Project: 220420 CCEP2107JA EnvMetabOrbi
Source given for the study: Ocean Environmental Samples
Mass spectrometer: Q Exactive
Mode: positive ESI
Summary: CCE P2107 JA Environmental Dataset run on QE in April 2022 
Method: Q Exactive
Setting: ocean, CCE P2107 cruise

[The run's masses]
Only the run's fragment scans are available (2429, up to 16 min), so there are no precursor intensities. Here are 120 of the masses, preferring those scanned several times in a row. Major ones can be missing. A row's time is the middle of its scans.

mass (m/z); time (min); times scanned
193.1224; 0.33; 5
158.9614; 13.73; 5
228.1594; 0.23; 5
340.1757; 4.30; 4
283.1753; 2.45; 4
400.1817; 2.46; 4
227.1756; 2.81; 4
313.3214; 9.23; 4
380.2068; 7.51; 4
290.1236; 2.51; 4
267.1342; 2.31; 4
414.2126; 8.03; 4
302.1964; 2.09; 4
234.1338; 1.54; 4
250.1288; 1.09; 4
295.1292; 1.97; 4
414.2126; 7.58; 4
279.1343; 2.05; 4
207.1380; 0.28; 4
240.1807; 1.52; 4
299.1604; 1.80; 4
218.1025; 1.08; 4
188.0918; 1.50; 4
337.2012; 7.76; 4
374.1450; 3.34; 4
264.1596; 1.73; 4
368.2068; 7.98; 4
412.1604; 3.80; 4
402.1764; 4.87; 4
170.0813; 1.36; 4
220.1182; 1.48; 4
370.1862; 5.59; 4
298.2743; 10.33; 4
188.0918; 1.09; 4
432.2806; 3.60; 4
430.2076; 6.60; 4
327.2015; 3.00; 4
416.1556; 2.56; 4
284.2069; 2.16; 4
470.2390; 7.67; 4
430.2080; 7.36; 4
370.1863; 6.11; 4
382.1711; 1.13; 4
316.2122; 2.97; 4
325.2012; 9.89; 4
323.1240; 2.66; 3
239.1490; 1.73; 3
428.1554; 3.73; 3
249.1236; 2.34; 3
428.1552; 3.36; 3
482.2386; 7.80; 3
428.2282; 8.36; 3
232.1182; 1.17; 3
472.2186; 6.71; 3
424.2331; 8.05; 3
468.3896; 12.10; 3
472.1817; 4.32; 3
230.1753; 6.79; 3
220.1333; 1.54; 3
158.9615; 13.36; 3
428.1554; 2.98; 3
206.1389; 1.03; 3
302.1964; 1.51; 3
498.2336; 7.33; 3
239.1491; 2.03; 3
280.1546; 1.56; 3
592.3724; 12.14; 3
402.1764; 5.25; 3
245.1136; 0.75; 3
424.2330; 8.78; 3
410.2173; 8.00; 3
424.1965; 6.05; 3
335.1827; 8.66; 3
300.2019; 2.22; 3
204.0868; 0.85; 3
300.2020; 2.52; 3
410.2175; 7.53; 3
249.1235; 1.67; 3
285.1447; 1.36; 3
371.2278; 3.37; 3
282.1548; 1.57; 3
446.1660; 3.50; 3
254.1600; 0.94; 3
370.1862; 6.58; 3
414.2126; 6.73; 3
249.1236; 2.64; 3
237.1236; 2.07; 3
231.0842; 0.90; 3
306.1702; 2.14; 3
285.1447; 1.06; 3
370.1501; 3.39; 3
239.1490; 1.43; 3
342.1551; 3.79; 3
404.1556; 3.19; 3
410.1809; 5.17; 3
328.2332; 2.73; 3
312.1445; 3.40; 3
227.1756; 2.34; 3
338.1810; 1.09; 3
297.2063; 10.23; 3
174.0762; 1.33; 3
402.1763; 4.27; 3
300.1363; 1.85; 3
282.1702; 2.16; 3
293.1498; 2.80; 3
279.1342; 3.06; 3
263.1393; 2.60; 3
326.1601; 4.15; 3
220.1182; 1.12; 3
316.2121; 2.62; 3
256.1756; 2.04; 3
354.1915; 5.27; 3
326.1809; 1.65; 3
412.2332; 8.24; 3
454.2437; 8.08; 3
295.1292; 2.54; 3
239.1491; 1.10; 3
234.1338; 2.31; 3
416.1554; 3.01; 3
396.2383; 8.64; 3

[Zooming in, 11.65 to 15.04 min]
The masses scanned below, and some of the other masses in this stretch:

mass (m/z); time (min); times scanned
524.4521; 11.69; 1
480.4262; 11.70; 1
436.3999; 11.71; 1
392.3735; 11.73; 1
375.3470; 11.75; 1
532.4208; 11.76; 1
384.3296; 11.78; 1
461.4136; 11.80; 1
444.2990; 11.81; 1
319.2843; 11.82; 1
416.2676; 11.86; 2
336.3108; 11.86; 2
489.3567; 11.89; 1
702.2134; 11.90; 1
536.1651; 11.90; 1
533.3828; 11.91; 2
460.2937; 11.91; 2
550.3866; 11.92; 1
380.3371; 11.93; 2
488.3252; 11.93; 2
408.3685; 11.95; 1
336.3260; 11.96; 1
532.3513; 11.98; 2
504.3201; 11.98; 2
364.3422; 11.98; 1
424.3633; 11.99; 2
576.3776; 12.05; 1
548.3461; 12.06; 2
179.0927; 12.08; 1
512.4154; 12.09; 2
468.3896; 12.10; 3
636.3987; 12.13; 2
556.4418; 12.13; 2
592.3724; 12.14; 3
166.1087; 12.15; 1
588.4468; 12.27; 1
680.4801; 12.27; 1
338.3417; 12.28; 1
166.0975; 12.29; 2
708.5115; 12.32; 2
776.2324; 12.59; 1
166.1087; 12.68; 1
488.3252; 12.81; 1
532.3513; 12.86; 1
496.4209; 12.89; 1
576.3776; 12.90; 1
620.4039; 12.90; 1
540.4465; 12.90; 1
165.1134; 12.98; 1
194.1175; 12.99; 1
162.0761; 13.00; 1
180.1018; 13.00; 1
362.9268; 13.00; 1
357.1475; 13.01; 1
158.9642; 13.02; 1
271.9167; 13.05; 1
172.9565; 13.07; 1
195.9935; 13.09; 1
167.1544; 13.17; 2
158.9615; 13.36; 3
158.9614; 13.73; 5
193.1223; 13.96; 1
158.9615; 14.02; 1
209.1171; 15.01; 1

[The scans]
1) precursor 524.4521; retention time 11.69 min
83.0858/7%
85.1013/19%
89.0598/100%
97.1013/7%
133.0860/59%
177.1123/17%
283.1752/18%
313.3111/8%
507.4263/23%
Tentatively CCCCCCCCCCCCCCCCOCCOCCOCCOCCOCCOCCO or a related isomer (C28H58O7, [M+NH4]+). Confidence 0.57. Likely class: Organooxygen compounds.
Assigned peaks:
- 507.4263 C28H59O7+
- 283.1752 C12H27O7+
- 97.1013 C7H13+
- 85.1013 C6H13+
- 83.0858 C6H11+

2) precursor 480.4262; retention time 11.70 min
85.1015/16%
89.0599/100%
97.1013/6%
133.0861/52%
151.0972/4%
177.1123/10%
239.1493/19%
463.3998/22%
Tentatively 2-[2-[2-[2-(2-hexadecoxyethoxy)ethoxy]ethoxy]ethoxy]ethanol, CCCCCCCCCCCCCCCCOCCOCCOCCOCCOCCO or a related isomer (C26H54O6, [M+NH4]+). Confidence 0.69. Likely class: Organooxygen compounds.
Assigned peaks:
- 463.3998 C26H55O6+
- 239.1493 C10H23O6+
- 151.0972 C6H15O4+
- 97.1013 C7H13+
- 85.1015 C6H13+

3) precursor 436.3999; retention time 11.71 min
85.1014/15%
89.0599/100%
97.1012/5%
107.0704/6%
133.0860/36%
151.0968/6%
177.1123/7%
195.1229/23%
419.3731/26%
[M+NH4]+ of C24H50O5; probably 2-[2-[2-(2-hexadecoxyethoxy)ethoxy]ethoxy]ethanol, CCCCCCCCCCCCCCCCOCCOCCOCCOCCO or a near isomer. Confidence 0.73. Likely class: Organooxygen compounds.
Assigned peaks:
- 419.3731 C24H51O5+
- 195.1229 C8H19O5+
- 151.0968 C6H15O4+
- 107.0704 C4H11O3+
- 97.1012 C7H13+
- 85.1014 C6H13+

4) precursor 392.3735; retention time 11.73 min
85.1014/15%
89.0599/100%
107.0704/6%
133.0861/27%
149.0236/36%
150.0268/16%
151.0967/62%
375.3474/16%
[M+NH4]+ of C22H46O4; probably 2-[2-(2-hexadecoxyethoxy)ethoxy]ethanol, CCCCCCCCCCCCCCCCOCCOCCOCCO or a near isomer. Confidence 0.70. Likely class: Organooxygen compounds.
Assigned peaks:
- 375.3474 C22H47O4+
- 151.0967 C6H15O4+
- 107.0704 C4H11O3+
- 85.1014 C6H13+

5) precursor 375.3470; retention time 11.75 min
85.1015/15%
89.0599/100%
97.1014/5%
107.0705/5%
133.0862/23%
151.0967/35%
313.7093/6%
Appears at about the same time as scan 4, and together they fit one molecule, C22H46O4, as [M+NH4]+ there and [M+H]+ here. So this ion is probably C22H47O4+.
Assigned peaks:
- 151.0967 C6H15O4+
- 107.0705 C4H11O3+
- 97.1014 C7H13+
- 85.1015 C6H13+

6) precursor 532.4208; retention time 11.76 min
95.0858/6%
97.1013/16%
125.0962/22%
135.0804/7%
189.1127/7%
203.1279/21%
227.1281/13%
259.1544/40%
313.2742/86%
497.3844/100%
C29H58NO7+; most likely C29H54O7 as [M+NH4]+. No structure assigned. Confidence 1.00. Likely class: Glycerolipids.
Chance of each structure for C29H54O7 [M+NH4]+:
- 0.05 CCCCCCCCCCCCCCCC(=O)OCC(CO)OC(=O)CCCCCCCC(=O)OC (in silico)
- 0.05 CCCCCCCCCCCCCCCC(=O)OC(CO)COC(=O)CCCCCCCC(=O)OC (in silico)
- 0.90 something else
Assigned peaks:
- 497.3844 C29H53O6+
- 313.2742 C19H37O3+
- 259.1544 C13H23O5+
- 227.1281 C12H19O4+
- 203.1279 C10H19O4+
- 189.1127 C9H17O4+
- 135.0804 C9H11O+
- 125.0962 C8H13O+
- 97.1013 C7H13+
- 95.0858 C7H11+

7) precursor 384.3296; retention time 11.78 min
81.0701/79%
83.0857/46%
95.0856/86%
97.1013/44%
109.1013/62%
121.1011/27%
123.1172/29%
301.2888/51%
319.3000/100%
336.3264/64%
C23H46NOS+; most likely C23H45NOS as [M+H]+. No structure assigned. Confidence 0.85.
Assigned peaks:
- 336.3264 C22H42NO+
- 319.3000 C22H39O+
- 301.2888 C22H37+
- 123.1172 C9H15+
- 121.1011 C9H13+
- 109.1013 C8H13+
- 97.1013 C7H13+
- 95.0856 C7H11+
- 83.0857 C6H11+
- 81.0701 C6H9+

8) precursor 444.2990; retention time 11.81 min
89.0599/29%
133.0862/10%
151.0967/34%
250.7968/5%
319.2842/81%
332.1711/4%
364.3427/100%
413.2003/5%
Mass differences fit SO3 to 364.3427. Fragments with one fitting formula: 151.0967 C6H15O4+, 133.0862 C6H13O3+, 89.0599 C4H9O2+. Possible markers: 89.0599 (polyethylene glycol unit).

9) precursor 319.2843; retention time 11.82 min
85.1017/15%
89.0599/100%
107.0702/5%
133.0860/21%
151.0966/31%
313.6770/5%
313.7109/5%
Level 3: C18H38O4 | [M+H]+ | Triethylene Glycol Monododecyl Ether or isomer | CCCCCCCCCCCCOCCOCCOCCO The spectrum does not place double bonds or branches.
Assigned peaks:
- 151.0966 C6H15O4+
- 107.0702 C4H11O3+
- 85.1017 C6H13+

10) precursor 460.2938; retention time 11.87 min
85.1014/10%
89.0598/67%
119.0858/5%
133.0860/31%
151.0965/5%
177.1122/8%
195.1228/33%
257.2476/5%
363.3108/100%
C20H46NO8S+; most likely C20H42O8S as [M+NH4]+. No structure assigned. Confidence 0.99. Likely class: Organic sulfuric acids and derivatives.
Chance of each structure for C20H42O8S [M+NH4]+:
- 0.50 CCCCCCCCCCCCOCCOCCOCCOCCOS(=O)(=O)O
- 0.50 something else
Assigned peaks:
- 363.3108 C20H43O5+
- 257.2476 C16H33O2+
- 195.1228 C8H19O5+
- 177.1122 C8H17O4+
- 151.0965 C6H15O4+
- 133.0860 C6H13O3+
- 119.0858 C9H11+
- 89.0598 C4H9O2+
- 85.1014 C6H13+

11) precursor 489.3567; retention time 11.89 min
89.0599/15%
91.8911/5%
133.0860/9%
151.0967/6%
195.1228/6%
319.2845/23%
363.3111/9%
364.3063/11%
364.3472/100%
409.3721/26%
Fragments with one fitting formula: 151.0967 C6H15O4+, 133.0860 C6H13O3+, 89.0599 C4H9O2+.

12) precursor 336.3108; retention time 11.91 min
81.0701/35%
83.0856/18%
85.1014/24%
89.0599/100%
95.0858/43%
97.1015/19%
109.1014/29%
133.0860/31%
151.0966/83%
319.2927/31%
Appears at about the same time as scan 9, and the two masses fit one molecule, C18H38O4, as [M+H]+ there and [M+NH4]+ here. [M+NH4]+ of C18H38O4; probably Triethylene Glycol Monododecyl Ether, CCCCCCCCCCCCOCCOCCOCCO or a near isomer. Confidence 0.78. Likely class: Organooxygen compounds.
Assigned peaks:
- 151.0966 C6H15O4+
- 109.1014 C8H13+
- 97.1015 C7H13+
- 95.0858 C7H11+
- 85.1014 C6H13+
- 83.0856 C6H11+
- 81.0701 C6H9+

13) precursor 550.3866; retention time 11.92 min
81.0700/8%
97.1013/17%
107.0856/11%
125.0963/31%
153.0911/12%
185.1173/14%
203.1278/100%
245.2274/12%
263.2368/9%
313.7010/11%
Ranked ion formulas (unconfirmed): C28H57NO7P+ 0.73. Top candidate: [M+H]+ of C28H56NO7P. Assuming C28H57NO7P+: peaks explained: 263.2368 C18H31O+, 245.2274 C18H29+, 203.1278 C10H19O4+, 185.1173 C10H17O3+, 153.0911 C9H13O2+, 125.0963 C8H13O+, 107.0856 C8H11+, 97.1013 C7H13+, 81.0700 C6H9+.

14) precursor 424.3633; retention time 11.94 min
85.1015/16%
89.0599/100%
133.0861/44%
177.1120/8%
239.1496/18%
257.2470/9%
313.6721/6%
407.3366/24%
Laureth-5, CCCCCCCCCCCCOCCOCCOCCOCCOCCO or a close isomer (C22H46O6, [M+NH4]+). Confidence 0.94. Likely class: Organooxygen compounds.
Chance of each structure for C22H46O6 [M+NH4]+:
- 0.41 Laureth-5, CCCCCCCCCCCCOCCOCCOCCOCCOCCO
- 0.59 something else
Assigned peaks:
- 407.3366 C22H47O6+
- 239.1496 C10H23O6+
- 85.1015 C6H13+

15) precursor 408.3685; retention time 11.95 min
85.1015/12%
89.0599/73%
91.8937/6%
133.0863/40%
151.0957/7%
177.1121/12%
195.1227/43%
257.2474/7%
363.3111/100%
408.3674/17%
Tentatively 2-[2-[2-(2-tetradecoxyethoxy)ethoxy]ethoxy]ethanol, CCCCCCCCCCCCCCOCCOCCOCCOCCO or a related isomer (C22H46O5, [M+NH4]+). Confidence 0.52. Likely class: Organooxygen compounds.
Chance of each structure for C22H46O5 [M+NH4]+:
- 0.40 2-[2-[2-(2-tetradecoxyethoxy)ethoxy]ethoxy]ethanol, CCCCCCCCCCCCCCOCCOCCOCCOCCO
- 0.60 something else
Assigned peaks:
- 408.3674 C22H50NO5+ precursor
- 363.3111 C20H43O5+
- 195.1227 C8H19O5+
- 151.0957 C6H15O4+
- 85.1015 C6H13+

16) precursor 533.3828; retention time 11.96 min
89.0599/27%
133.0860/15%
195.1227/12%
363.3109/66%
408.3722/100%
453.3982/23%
Fragments with one fitting formula: 133.0860 C6H13O3+, 89.0599 C4H9O2+. Possible markers: 89.0599 (polyethylene glycol unit).

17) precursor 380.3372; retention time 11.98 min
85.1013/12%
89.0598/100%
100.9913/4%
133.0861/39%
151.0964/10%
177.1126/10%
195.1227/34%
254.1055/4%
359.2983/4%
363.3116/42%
3,6,9,12-Tetraoxatetracosan-1-ol, CCCCCCCCCCCCOCCOCCOCCOCCO or a close isomer (C20H42O5, [M+NH4]+). Confidence 0.90. Likely class: Organooxygen compounds.
Chance of each structure for C20H42O5 [M+NH4]+:
- 0.41 3,6,9,12-Tetraoxatetracosan-1-ol, CCCCCCCCCCCCOCCOCCOCCOCCO
- 0.06 2-[2-[2-[2-(3-methylundecoxy)ethoxy]ethoxy]ethoxy]ethanol, CCCCCCCCC(C)CCOCCOCCOCCOCCO
- 0.53 something else
Assigned peaks:
- 363.3116 C20H43O5+
- 195.1227 C8H19O5+
- 151.0964 C6H15O4+
- 85.1013 C6H13+

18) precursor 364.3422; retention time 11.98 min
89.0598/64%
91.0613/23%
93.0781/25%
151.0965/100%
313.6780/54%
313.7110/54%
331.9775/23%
Best ion formula, uncertain: C20H46NO4+.

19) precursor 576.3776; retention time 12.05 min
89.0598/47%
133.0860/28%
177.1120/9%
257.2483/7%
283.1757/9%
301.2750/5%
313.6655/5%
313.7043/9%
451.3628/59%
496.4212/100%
Mass differences fit SO3 to 496.4212. Fragments with one fitting formula: 133.0860 C6H13O3+, 89.0598 C4H9O2+. Possible markers: 133.0860 (polyethylene glycol unit), 89.0598 (polyethylene glycol unit).

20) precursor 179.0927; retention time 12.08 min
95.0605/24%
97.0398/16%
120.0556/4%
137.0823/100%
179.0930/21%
The ion is C8H11N4O+. Confidence 0.96.
Assigned peaks:
- 179.0930 C8H11N4O+ precursor
- 137.0823 C6H9N4+
- 120.0556 C6H6N3+
- 97.0398 C4H5N2O+
- 95.0605 C5H7N2+

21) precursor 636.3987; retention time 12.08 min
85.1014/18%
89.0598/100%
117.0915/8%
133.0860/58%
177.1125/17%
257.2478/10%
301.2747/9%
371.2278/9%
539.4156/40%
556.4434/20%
C28H62NO12S+; most likely C28H58O12S as [M+NH4]+. No structure assigned. Confidence 0.95. Likely class: Organic sulfuric acids and derivatives.
Chance of each structure for C28H58O12S [M+NH4]+:
- 0.56 CCCCCCCCCCCCOCCOCCOCCOCCOCCOCCOCCOCCOS(=O)(=O)O
- 0.44 something else
Assigned peaks:
- 539.4156 C28H59O9+
- 371.2278 C16H35O9+
- 301.2747 C18H37O3+
- 257.2478 C16H33O2+
- 177.1125 C8H17O4+
- 133.0860 C6H13O3+
- 117.0915 C6H13O2+
- 89.0598 C4H9O2+
- 85.1014 C6H13+

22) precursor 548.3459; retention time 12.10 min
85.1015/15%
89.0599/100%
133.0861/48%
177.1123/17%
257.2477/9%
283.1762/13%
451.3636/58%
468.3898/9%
Tentatively CCCCCCCCCCCCOCCOCCOCCOCCOCCOCCOS(=O)(=O)O or a related isomer (C24H50O10S, [M+NH4]+). Confidence 0.70. Likely class: Organic sulfuric acids and derivatives.
Assigned peaks:
- 451.3636 C24H51O7+
- 283.1762 C12H27O7+
- 257.2477 C16H33O2+
- 177.1123 C8H17O4+
- 133.0861 C6H13O3+
- 89.0599 C4H9O2+
- 85.1015 C6H13+

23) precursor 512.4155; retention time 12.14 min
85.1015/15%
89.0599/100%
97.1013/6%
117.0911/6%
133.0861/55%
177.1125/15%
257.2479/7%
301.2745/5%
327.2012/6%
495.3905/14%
The ion is C26H58NO8+. Confidence 0.99. Likely class: Organooxygen compounds.
Assigned peaks:
- 495.3905 C26H55O8+
- 327.2012 C14H31O8+
- 257.2479 C16H33O2+
- 177.1125 C8H17O4+
- 133.0861 C6H13O3+
- 117.0911 C6H13O2+
- 97.1013 C7H13+
- 89.0599 C4H9O2+
- 85.1015 C6H13+

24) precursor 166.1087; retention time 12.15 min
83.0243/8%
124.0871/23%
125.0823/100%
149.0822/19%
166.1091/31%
The ion is C7H12N5+. Confidence 1.00.
Assigned peaks:
- 166.1091 C7H12N5+ precursor
- 149.0822 C7H9N4+
- 125.0823 C5H9N4+
- 124.0871 C6H10N3+

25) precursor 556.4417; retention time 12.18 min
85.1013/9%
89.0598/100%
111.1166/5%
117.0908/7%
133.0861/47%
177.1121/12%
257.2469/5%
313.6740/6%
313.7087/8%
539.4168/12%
Tentatively Octaethylene glycol monododecyl ether, CCCCCCCCCCCCOCCOCCOCCOCCOCCOCCOCCOCCO or a related isomer (C28H58O9, [M+NH4]+). Confidence 0.56. Likely class: Organooxygen compounds.
Assigned peaks:
- 539.4168 C28H59O9+
- 257.2469 C16H33O2+
- 177.1121 C8H17O4+
- 133.0861 C6H13O3+
- 117.0908 C6H13O2+
- 111.1166 C8H15+
- 89.0598 C4H9O2+
- 85.1013 C6H13+

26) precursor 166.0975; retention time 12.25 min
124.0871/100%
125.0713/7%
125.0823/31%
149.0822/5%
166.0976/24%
C8H12N3O+; most likely C8H11N3O as [M+H]+. No structure assigned. Confidence 0.99. Likely class: Organonitrogen compounds.
Chance of each structure for C8H11N3O [M+H]+:
- 0.08 N-(2,5-dimethylpyrimidin-4-yl)acetamide, CC(=O)Nc1nc(C)ncc1C (in silico)
- 0.06 N-(2,6-dimethylpyrimidin-4-yl)acetamide, CC(=O)Nc1cc(C)nc(C)n1 (in silico)
- 0.06 N-(4,6-dimethylpyrimidin-2-yl)acetamide, CC(=O)Nc1nc(C)cc(C)n1
- 0.80 something else
Assigned peaks:
- 166.0976 C8H12N3O+ precursor
- 125.0713 C6H9N2O+
- 124.0871 C6H10N3+

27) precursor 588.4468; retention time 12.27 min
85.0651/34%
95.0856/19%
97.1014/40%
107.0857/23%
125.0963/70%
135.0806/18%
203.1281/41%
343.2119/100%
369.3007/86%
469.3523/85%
Best ion formula, uncertain: C32H62NO8+. Confidence 0.57.
Assigned peaks:
- 469.3523 C27H49O6+
- 369.3007 C22H41O4+
- 343.2119 C18H31O6+
- 203.1281 C10H19O4+
- 135.0806 C9H11O+
- 125.0963 C8H13O+
- 107.0857 C8H11+
- 97.1014 C7H13+
- 95.0856 C7H11+
- 85.0651 C5H9O+

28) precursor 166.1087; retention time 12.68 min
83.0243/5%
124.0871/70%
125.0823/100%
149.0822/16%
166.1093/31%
The ion is C7H12N5+. Confidence 1.00.
Assigned peaks:
- 166.1093 C7H12N5+ precursor
- 149.0822 C7H9N4+
- 125.0823 C5H9N4+
- 124.0871 C6H10N3+

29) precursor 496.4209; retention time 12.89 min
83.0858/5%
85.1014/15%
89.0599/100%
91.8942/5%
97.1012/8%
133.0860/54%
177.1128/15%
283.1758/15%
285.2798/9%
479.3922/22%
Tentatively 3,6,9,12,15,18-Hexaoxadotriacontan-1-ol, CCCCCCCCCCCCCCOCCOCCOCCOCCOCCOCCO or a related isomer (C26H54O7, [M+NH4]+). Confidence 0.56. Likely class: Organooxygen compounds.
Assigned peaks:
- 283.1758 C12H27O7+
- 97.1012 C7H13+
- 85.1014 C6H13+
- 83.0858 C6H11+

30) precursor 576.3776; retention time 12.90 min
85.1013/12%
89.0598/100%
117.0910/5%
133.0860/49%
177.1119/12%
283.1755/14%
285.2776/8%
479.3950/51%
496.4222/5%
Tentatively CCCCCCCCCCCCCCOCCOCCOCCOCCOCCOCCOS(=O)(=O)O or a related isomer (C26H54O10S, [M+NH4]+). Confidence 0.53. Likely class: Organic sulfuric acids and derivatives.
Assigned peaks:
- 479.3950 C26H55O7+
- 283.1755 C12H27O7+
- 177.1119 C8H17O4+
- 133.0860 C6H13O3+
- 117.0910 C6H13O2+
- 89.0598 C4H9O2+
- 85.1013 C6H13+

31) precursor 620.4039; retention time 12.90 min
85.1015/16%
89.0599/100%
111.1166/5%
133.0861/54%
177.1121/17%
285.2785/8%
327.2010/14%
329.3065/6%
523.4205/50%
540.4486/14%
[M+NH4]+ of C28H58O11S; probably CCCCCCCCCCCCCCOCCOCCOCCOCCOCCOCCOCCOS(=O)(=O)O or a near isomer. Confidence 0.72. Likely class: Organic sulfuric acids and derivatives.
Assigned peaks:
- 523.4205 C28H59O8+
- 327.2010 C14H31O8+
- 285.2785 C18H37O2+
- 177.1121 C8H17O4+
- 133.0861 C6H13O3+
- 111.1166 C8H15+
- 89.0599 C4H9O2+
- 85.1015 C6H13+

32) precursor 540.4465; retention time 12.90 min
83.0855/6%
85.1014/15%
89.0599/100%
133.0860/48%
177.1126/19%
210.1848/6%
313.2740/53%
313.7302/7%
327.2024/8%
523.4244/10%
Tentatively CCCCCCCCCCCCCCOCCOCCOCCOCCOCCOCCOCCO or a related isomer (C28H58O8, [M+NH4]+). Confidence 0.51. Likely class: Organooxygen compounds.
Assigned peaks:
- 327.2024 C14H31O8+
- 210.1848 C13H24NO+
- 85.1014 C6H13+
- 83.0855 C6H11+

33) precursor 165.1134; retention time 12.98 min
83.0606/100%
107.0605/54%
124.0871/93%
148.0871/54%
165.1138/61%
The ion is C8H13N4+. Confidence 1.00.
Assigned peaks:
- 165.1138 C8H13N4+ precursor
- 148.0871 C8H10N3+
- 124.0871 C6H10N3+
- 107.0605 C6H7N2+
- 83.0606 C4H7N2+

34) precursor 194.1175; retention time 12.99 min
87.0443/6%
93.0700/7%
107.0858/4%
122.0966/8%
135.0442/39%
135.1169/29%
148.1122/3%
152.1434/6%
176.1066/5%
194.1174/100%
C11H16NO2+; most likely C11H15NO2 as [M+H]+. No structure assigned. Confidence 0.71.
Assigned peaks:
- 194.1174 C11H16NO2+ precursor
- 176.1066 C11H14NO+
- 148.1122 C10H14N+
- 135.1169 C10H15+
- 135.0442 C8H7O2+
- 122.0966 C8H12N+
- 107.0858 C8H11+
- 93.0700 C7H9+
- 87.0443 C4H7O2+

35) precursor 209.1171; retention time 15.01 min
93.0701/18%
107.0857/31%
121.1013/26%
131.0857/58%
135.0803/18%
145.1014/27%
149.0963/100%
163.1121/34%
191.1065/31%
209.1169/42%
Tentatively 12-hydroxyjasmonic acid, O=C(O)CC1CCC(=O)C1CC=CCCO or a related isomer (C12H18O4, [M+H-H2O]+). Confidence 0.64.
Chance of each structure for C12H18O4 [M+H-H2O]+:
- 0.11 12-hydroxyjasmonic acid, O=C(O)CC1CCC(=O)C1CC=CCCO
- 0.06 4'-hydroxyjasmonic acid, CC(O)C=CCC1C(=O)CCC1CC(=O)O
- 0.83 something else
Assigned peaks:
- 209.1169 C12H17O3+ precursor
- 191.1065 C12H15O2+
- 163.1121 C11H15O+
- 149.0963 C10H13O+
- 145.1014 C11H13+
- 135.0803 C9H11O+
- 131.0857 C10H11+
- 121.1013 C9H13+
- 107.0857 C8H11+
- 93.0701 C7H9+

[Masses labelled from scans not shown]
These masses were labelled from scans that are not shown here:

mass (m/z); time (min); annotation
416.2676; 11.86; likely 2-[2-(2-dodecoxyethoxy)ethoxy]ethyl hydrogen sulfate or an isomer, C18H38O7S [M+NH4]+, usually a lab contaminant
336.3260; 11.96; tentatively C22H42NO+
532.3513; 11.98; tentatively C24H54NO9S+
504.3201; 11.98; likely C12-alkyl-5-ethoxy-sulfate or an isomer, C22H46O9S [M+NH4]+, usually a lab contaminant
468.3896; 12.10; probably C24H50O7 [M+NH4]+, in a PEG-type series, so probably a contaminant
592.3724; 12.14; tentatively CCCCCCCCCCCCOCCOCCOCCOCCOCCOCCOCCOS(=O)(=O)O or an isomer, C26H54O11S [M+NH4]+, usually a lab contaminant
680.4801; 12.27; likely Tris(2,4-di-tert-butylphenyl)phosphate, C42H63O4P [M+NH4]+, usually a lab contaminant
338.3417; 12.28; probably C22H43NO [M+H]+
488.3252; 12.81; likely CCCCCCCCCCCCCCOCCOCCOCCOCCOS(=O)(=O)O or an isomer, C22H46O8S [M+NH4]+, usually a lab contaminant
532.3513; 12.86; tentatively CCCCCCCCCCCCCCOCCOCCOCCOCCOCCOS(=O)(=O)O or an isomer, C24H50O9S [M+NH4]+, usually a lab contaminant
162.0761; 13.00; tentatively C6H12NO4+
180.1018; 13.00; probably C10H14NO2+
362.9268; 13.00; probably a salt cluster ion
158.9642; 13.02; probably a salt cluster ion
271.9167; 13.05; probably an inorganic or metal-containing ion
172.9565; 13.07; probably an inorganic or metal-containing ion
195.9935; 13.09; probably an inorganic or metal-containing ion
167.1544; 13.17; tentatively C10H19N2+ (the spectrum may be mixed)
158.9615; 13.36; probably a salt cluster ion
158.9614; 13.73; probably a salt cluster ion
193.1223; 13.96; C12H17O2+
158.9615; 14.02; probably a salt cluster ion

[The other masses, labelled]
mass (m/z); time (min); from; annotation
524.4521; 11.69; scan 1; tentatively CCCCCCCCCCCCCCCCOCCOCCOCCOCCOCCOCCO or an isomer, C28H58O7 [M+NH4]+, usually a lab contaminant
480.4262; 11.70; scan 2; tentatively 2-[2-[2-[2-(2-hexadecoxyethoxy)ethoxy]ethoxy]ethoxy]ethanol or an isomer, C26H54O6 [M+NH4]+, usually a lab contaminant
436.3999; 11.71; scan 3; likely 2-[2-[2-(2-hexadecoxyethoxy)ethoxy]ethoxy]ethanol or an isomer, C24H50O5 [M+NH4]+, usually a lab contaminant
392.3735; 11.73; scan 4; likely 2-[2-(2-hexadecoxyethoxy)ethoxy]ethanol or an isomer, C22H46O4 [M+NH4]+, usually a lab contaminant
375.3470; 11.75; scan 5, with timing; probably [M+H]+ of the molecule that gives 392.3735 (likely 2-[2-(2-hexadecoxyethoxy)ethoxy]ethanol or an isomer), usually a lab contaminant
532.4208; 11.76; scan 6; probably C29H54O7 [M+NH4]+
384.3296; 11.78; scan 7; probably C23H45NOS [M+H]+
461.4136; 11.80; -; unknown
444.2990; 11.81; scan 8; unknown
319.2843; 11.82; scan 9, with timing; probably [M+H]+ of the molecule that gives 336.3108 (likely Triethylene Glycol Monododecyl Ether or an isomer), usually a lab contaminant
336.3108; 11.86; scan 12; likely Triethylene Glycol Monododecyl Ether or an isomer, C18H38O4 [M+NH4]+, usually a lab contaminant
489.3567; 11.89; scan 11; unknown
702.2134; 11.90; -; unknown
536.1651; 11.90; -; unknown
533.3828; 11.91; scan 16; unknown
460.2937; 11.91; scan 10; probably C20H42O8S [M+NH4]+, in a PEG-type series, so probably a contaminant
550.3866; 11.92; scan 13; unknown
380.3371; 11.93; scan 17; 3,6,9,12-Tetraoxatetracosan-1-ol or an isomer, C20H42O5 [M+NH4]+, usually a lab contaminant
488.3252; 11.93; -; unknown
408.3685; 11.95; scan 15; tentatively 2-[2-[2-(2-tetradecoxyethoxy)ethoxy]ethoxy]ethanol or an isomer, C22H46O5 [M+NH4]+, usually a lab contaminant
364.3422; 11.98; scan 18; tentatively C20H46NO4+
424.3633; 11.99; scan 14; Laureth-5 or an isomer, C22H46O6 [M+NH4]+, usually a lab contaminant
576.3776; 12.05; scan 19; unknown
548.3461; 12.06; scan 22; tentatively CCCCCCCCCCCCOCCOCCOCCOCCOCCOCCOS(=O)(=O)O or an isomer, C24H50O10S [M+NH4]+, usually a lab contaminant
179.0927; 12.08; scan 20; C8H11N4O+
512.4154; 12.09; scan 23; C26H58NO8+, in a PEG-type series, so probably a contaminant
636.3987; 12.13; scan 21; probably C28H58O12S [M+NH4]+, in a PEG-type series, so probably a contaminant
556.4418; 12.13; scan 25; tentatively Octaethylene glycol monododecyl ether or an isomer, C28H58O9 [M+NH4]+, usually a lab contaminant
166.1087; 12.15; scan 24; C7H12N5+
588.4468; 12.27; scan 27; tentatively C32H62NO8+
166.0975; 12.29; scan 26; probably C8H11N3O [M+H]+
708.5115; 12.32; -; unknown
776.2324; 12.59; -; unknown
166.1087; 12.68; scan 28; C7H12N5+
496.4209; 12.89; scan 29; tentatively 3,6,9,12,15,18-Hexaoxadotriacontan-1-ol or an isomer, C26H54O7 [M+NH4]+, usually a lab contaminant
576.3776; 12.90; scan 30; tentatively CCCCCCCCCCCCCCOCCOCCOCCOCCOCCOCCOS(=O)(=O)O or an isomer, C26H54O10S [M+NH4]+, usually a lab contaminant
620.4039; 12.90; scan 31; likely CCCCCCCCCCCCCCOCCOCCOCCOCCOCCOCCOCCOS(=O)(=O)O or an isomer, C28H58O11S [M+NH4]+, usually a lab contaminant
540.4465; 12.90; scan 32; tentatively CCCCCCCCCCCCCCOCCOCCOCCOCCOCCOCCOCCO or an isomer, C28H58O8 [M+NH4]+, usually a lab contaminant
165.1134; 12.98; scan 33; C8H13N4+
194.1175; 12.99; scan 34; probably C11H15NO2 [M+H]+
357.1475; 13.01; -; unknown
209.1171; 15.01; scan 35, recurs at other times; tentatively 12-hydroxyjasmonic acid or an isomer, C12H18O4 [M+H-H2O]+ (perhaps background, or a peak's tail)

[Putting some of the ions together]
- At 11.73 min, 2 masses probably come from one molecule, likely 2-[2-(2-hexadecoxyethoxy)ethoxy]ethanol or an isomer (C22H46O4), usually a lab contaminant: 392.3735 [M+NH4]+ and 375.3470 [M+H]+.
- At 11.86 min, 2 masses probably come from one molecule, likely Triethylene Glycol Monododecyl Ether or an isomer (C18H38O4), usually a lab contaminant: 336.3108 [M+NH4]+ and 319.2843 [M+H]+.